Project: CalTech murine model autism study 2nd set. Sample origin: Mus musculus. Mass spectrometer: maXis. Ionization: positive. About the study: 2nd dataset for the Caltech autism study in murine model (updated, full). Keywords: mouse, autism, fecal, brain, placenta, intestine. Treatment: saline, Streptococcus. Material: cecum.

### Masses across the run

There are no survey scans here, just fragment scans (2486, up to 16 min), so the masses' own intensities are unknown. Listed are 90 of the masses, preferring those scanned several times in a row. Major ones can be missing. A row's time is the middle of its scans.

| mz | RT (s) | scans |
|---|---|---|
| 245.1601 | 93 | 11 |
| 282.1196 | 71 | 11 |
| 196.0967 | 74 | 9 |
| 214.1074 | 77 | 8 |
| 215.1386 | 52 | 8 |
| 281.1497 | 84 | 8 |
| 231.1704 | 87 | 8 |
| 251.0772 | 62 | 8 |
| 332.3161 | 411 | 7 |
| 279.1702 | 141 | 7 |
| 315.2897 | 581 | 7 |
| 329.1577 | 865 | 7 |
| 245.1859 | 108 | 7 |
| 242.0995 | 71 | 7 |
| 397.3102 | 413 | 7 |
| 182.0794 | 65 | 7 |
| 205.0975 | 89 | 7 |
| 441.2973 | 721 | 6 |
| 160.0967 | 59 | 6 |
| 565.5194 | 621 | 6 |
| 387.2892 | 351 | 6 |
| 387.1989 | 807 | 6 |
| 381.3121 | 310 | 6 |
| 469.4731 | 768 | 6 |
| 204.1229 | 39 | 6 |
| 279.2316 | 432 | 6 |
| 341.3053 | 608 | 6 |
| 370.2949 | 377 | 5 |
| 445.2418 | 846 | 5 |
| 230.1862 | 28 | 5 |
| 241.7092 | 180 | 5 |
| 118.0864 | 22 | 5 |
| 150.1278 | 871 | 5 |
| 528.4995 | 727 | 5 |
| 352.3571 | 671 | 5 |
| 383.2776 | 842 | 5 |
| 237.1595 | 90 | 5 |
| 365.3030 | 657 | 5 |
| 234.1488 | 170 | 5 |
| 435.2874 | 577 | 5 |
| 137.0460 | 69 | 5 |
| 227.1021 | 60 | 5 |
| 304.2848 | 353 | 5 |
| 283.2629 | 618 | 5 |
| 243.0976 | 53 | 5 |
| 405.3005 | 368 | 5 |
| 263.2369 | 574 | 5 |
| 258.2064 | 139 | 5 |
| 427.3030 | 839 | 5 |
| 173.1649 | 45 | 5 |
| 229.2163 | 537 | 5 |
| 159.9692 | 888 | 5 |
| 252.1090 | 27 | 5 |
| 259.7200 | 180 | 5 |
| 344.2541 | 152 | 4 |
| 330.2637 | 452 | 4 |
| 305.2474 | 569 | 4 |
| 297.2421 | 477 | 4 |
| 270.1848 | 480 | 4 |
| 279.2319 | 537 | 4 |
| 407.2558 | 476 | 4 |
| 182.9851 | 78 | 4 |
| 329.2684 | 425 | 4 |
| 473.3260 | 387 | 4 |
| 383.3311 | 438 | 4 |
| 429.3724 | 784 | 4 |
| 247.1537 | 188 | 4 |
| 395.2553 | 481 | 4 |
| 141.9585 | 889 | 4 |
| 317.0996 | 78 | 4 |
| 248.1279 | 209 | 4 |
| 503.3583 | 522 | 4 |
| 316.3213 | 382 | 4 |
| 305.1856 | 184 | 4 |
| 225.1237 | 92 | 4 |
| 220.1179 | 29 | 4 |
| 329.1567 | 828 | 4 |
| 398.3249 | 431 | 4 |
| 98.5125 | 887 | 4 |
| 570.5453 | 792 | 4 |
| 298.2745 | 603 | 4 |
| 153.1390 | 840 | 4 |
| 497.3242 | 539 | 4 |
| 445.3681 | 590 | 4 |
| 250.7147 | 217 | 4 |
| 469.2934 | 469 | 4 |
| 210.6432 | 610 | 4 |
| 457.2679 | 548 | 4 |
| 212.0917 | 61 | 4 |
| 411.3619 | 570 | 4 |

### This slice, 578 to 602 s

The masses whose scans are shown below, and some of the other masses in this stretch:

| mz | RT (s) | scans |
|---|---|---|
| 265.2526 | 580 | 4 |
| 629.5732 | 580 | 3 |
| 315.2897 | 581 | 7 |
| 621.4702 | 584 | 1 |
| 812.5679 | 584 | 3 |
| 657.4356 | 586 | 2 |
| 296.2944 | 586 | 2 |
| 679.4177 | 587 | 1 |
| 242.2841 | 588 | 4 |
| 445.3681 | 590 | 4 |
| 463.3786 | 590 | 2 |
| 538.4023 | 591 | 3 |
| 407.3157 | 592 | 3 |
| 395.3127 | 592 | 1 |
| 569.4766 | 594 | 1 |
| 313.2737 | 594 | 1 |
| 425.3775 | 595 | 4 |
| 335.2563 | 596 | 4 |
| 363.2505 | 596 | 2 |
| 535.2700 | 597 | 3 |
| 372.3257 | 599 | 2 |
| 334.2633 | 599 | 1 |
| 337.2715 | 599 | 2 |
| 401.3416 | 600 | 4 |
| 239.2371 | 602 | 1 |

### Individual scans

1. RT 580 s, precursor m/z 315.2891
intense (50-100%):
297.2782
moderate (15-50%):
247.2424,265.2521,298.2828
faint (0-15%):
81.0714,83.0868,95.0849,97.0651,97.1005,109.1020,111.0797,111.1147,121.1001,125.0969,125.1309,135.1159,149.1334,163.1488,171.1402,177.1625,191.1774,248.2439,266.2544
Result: Ion C19H39O3+, likely [M+H]+ of C19H38O3; structure open. Estimated probability 0.98. Likely class: Fatty Acyls.
Peak assignments:
297.2782 C19H37O2+ (H2O lost)
265.2521 C18H33O+
247.2424 C18H31+
163.1488 C12H19+
149.1334 C11H17+
135.1159 C10H15+
125.0969 C8H13O+
111.0797 C7H11O+
109.1020 C8H13+
97.1005 C7H13+
97.0651 C6H9O+
95.0849 C7H11+
83.0868 C6H11+

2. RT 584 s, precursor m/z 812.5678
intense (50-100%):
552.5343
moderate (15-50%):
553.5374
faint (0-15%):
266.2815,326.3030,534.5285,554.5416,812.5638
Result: Ion C41H83NO12P+, likely [M+H]+ of C41H82NO12P; structure open. Estimated probability 0.84.
Peak assignments:
812.5638 C41H83NO12P+ precursor
552.5343 C35H70NO3+
534.5285 C35H68NO2+

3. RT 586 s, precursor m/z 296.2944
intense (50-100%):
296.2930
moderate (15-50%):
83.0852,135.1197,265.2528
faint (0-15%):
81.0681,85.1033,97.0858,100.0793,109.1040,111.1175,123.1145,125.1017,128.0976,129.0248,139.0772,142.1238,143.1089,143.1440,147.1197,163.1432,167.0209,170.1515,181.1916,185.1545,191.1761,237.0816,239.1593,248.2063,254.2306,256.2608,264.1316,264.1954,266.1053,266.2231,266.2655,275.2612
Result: Best ion formula, uncertain: C19H38NO+.

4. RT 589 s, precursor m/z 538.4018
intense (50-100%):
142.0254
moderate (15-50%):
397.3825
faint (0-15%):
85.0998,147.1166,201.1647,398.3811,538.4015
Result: Ion C31H57NO4P+, likely [M+H]+ of C31H56NO4P; structure open. Estimated probability 0.73. Likely class: Steroids and steroid derivatives.
Peak assignments:
538.4015 C31H57NO4P+ precursor
398.3811 C28H48N+
397.3825 C29H49+
201.1647 C15H21+
147.1166 C11H15+
142.0254 C2H9NO4P+

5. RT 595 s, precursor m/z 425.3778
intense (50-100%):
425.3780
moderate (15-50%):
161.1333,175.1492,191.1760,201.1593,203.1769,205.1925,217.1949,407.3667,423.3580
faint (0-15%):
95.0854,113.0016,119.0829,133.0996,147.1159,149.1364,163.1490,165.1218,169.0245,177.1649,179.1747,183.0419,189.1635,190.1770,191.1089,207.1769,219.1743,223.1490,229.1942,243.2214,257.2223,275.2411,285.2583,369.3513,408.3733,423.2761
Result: Ion formula C30H49O+; adduct and structure open.

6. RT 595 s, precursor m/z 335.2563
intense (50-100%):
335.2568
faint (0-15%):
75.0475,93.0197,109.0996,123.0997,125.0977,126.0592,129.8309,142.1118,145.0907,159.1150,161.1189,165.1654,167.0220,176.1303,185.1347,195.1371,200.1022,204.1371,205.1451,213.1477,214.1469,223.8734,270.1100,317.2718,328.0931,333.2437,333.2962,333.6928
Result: Best ion formula, uncertain: C19H36NaO3+. This ion alone may not settle the call.

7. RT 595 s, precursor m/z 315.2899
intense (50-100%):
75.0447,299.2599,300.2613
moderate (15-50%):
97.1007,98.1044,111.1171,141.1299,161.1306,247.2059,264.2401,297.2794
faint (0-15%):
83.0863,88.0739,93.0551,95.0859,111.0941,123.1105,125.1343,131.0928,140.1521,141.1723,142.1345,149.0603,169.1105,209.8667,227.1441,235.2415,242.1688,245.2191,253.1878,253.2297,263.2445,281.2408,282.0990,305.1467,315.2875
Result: Ion formula C19H39O3+; adduct and structure open. Estimated probability 0.94.
Peak assignments:
315.2875 C19H39O3+ precursor
299.2599 C18H35O3+ (CH4 lost)
297.2794 C19H37O2+ (H2O lost)
235.2415 C17H31+
111.1171 C8H15+
97.1007 C7H13+
95.0859 C7H11+
93.0551 C3H9O3+
83.0863 C6H11+
75.0447 C3H7O2+

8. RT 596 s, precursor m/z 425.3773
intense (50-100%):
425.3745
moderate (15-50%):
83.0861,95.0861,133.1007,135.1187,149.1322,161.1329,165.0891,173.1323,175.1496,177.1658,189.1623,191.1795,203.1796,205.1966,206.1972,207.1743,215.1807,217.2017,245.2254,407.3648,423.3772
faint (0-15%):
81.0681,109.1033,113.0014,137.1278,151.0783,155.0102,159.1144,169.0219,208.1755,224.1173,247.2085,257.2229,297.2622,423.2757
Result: Neutral losses: H2O to 407.3648. Ranked ion formulas (unconfirmed): C30H49O+, score 0.87; C25H49N2O3+, score 0.09. If C30H49O+: fragment formulas: 407.3648 C30H47+, 245.2254 C18H29+, 215.1807 C16H23+, 207.1743 C14H23O+, 205.1966 C15H25+, 203.1796 C15H23+, 191.1795 C14H23+, 175.1496 C13H19+, 173.1323 C13H17+, 161.1329 C12H17+, 149.1322 C11H17+, 133.1007 C10H13+, 95.0861 C7H11+, 83.0861 C6H11+. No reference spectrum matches.

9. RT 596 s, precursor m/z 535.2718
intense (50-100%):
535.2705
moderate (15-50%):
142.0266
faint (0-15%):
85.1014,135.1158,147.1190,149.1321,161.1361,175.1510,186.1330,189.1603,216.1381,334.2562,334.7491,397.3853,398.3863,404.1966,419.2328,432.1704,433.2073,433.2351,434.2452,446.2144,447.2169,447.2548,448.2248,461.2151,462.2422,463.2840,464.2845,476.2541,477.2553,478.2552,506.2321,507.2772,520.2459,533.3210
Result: Neutral losses: CO to 507.2772. By mass alone: 85.1014 C6H13+. Formula: undetermined. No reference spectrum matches.

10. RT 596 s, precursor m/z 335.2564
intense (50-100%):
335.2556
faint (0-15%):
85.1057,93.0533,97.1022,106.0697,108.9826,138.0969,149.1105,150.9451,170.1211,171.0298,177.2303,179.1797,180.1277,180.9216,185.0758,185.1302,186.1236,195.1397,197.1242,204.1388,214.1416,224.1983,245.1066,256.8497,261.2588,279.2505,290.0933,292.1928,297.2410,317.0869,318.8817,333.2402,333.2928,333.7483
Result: Best ion formula, uncertain: C19H36NaO3+. This ion alone may not settle the call.

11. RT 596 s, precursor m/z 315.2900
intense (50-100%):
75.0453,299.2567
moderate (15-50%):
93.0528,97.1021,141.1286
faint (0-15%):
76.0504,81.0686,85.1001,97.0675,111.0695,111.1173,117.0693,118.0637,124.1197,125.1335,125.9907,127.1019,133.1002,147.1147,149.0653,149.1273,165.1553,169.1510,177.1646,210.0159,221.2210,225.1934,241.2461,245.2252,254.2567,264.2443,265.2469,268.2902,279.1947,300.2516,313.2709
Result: Ion C19H39O3+, likely [M+H]+ of C19H38O3; structure open. Estimated probability 0.77.
Peak assignments:
299.2567 C18H35O3+ (CH4 lost)
245.2252 C18H29+
141.1286 C9H17O+
133.1002 C10H13+
125.1335 C9H17+
111.1173 C8H15+
97.1021 C7H13+
85.1001 C6H13+
75.0453 C3H7O2+

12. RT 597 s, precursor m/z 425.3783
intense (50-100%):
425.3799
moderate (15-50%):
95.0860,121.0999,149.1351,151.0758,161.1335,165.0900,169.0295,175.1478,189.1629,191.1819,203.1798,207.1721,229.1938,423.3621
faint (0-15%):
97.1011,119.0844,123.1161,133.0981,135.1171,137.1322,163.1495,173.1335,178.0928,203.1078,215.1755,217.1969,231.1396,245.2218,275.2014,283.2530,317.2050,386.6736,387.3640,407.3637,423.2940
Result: Ion formula C30H49O+; adduct and structure open.

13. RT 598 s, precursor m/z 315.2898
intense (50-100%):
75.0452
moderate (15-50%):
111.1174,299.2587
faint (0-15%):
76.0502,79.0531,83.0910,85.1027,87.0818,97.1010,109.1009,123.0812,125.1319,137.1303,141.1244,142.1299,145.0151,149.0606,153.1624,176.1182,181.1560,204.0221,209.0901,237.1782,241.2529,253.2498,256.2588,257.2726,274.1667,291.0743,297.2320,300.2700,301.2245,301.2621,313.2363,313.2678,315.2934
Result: Best ion formula, uncertain: C19H39O3+. Estimated probability 0.84.
Peak assignments:
315.2934 C19H39O3+ precursor
299.2587 C18H35O3+ (CH4 lost)
241.2529 C16H33O+ (C3H6O2 lost)
125.1319 C9H17+
123.0812 C8H11O+
111.1174 C8H15+
109.1009 C8H13+
97.1010 C7H13+
87.0818 C5H11O+
79.0531 C6H7+
75.0452 C3H7O2+

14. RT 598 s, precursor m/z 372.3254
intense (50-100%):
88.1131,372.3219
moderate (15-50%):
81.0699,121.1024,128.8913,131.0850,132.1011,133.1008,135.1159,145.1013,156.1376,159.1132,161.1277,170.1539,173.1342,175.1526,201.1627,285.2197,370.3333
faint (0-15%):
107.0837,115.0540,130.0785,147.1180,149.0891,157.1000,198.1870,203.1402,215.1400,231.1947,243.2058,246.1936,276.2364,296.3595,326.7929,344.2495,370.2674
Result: Ranked ion formulas (unconfirmed): C25H42NO+, score 0.68. The first would be C25H41NO as [M+H]+. If C25H42NO+: assigned product ions: 285.2197 C20H29O+, 201.1627 C15H21+, 198.1870 C12H24NO+, 173.1342 C13H17+, 170.1539 C10H20NO+, 156.1376 C9H18NO+, 147.1180 C11H15+, 145.1013 C11H13+, 135.1159 C10H15+, 133.1008 C10H13+, 131.0850 C10H11+, 121.1024 C9H13+, 115.0540 C9H7+, 88.1131 C5H14N+, 81.0699 C6H9+. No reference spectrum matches.

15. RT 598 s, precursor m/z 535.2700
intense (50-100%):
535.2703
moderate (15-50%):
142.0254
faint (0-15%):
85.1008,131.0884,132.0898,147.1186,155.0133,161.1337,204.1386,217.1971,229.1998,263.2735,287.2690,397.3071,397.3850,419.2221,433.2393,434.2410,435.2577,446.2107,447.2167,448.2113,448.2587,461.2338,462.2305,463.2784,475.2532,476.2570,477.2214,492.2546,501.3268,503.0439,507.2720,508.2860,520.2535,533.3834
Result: By mass alone: 161.1337 C12H17+, 85.1008 C6H13+. Formula: undetermined. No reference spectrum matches.

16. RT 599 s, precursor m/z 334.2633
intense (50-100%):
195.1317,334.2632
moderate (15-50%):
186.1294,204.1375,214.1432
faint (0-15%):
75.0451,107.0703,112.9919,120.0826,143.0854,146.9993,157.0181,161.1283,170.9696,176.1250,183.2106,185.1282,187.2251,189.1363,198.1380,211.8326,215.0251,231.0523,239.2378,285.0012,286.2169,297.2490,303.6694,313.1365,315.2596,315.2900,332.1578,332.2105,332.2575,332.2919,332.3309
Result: By mass alone: 107.0703 C4H11O3+, 75.0451 C3H7O2+. Formula: undetermined. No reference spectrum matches.

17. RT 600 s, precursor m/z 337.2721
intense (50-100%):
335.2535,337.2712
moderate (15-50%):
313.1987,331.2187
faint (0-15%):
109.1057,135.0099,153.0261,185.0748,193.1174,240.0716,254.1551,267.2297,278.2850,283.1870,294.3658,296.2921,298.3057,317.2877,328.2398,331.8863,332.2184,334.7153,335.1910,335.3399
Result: Best ion formula, uncertain: C19H38NaO3+. This ion alone may not settle the call.

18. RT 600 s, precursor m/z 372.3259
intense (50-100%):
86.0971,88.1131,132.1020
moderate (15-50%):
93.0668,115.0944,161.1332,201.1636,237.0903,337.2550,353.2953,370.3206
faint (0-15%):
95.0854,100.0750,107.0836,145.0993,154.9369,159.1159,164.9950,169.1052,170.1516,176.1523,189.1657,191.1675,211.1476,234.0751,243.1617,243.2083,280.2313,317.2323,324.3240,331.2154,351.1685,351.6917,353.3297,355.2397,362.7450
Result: Neutral losses: CH4S to 324.3240. By mass alone: 161.1332 C12H17+, 95.0854 C7H11+, 88.1131 C5H14N+, 86.0971 C5H12N+. Possible markers: 86.0971 (leucine or isoleucine immonium). Formula: undetermined. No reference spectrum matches.

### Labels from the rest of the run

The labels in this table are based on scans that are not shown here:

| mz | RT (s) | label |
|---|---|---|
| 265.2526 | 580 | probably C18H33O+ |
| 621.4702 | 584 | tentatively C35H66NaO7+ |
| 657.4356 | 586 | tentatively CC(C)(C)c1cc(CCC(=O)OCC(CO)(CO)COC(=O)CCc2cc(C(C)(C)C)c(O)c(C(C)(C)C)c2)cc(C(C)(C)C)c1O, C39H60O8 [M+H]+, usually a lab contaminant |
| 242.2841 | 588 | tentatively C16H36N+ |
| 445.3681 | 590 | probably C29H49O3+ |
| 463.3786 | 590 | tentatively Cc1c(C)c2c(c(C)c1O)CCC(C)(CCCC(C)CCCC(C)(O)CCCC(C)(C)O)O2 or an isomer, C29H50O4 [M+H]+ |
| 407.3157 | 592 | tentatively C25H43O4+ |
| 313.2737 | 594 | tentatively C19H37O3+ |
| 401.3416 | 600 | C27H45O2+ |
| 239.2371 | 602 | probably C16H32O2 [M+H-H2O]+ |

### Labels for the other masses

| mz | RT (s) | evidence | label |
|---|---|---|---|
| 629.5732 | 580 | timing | probably [2M+H]+ of the molecule that gives 315.2897 (C19H38O3) |
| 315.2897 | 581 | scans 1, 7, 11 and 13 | probably C19H38O3 [M+H]+ |
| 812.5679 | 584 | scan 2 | probably C41H82NO12P [M+H]+ |
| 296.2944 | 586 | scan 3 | tentatively C19H38NO+ |
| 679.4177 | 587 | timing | probably [M+Na]+ of the molecule that gives 657.4356 (C39H60O8), usually a lab contaminant |
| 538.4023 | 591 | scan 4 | probably C31H56NO4P [M+H]+ |
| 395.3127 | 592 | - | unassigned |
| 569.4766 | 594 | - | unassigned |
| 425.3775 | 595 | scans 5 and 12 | probably C30H49O+ |
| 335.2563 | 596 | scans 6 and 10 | tentatively C19H36NaO3+ |
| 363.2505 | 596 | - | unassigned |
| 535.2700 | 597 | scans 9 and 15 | unassigned |
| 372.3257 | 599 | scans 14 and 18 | unassigned |
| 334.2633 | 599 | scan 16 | unassigned |
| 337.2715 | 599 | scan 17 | tentatively C19H38NaO3+ |

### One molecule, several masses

- At 581 s, 2 masses probably come from one molecule, C19H38O3: 315.2897 [M+H]+ and 629.5732 [2M+H]+.
- At 586 s, 2 masses probably come from one molecule, tentatively CC(C)(C)c1cc(CCC(=O)OCC(CO)(CO)COC(=O)CCc2cc(C(C)(C)C)c(O)c(C(C)(C)C)c2)cc(C(C)(C)C)c1O (C39H60O8), usually a lab contaminant: 657.4356 [M+H]+ and 679.4177 [M+Na]+.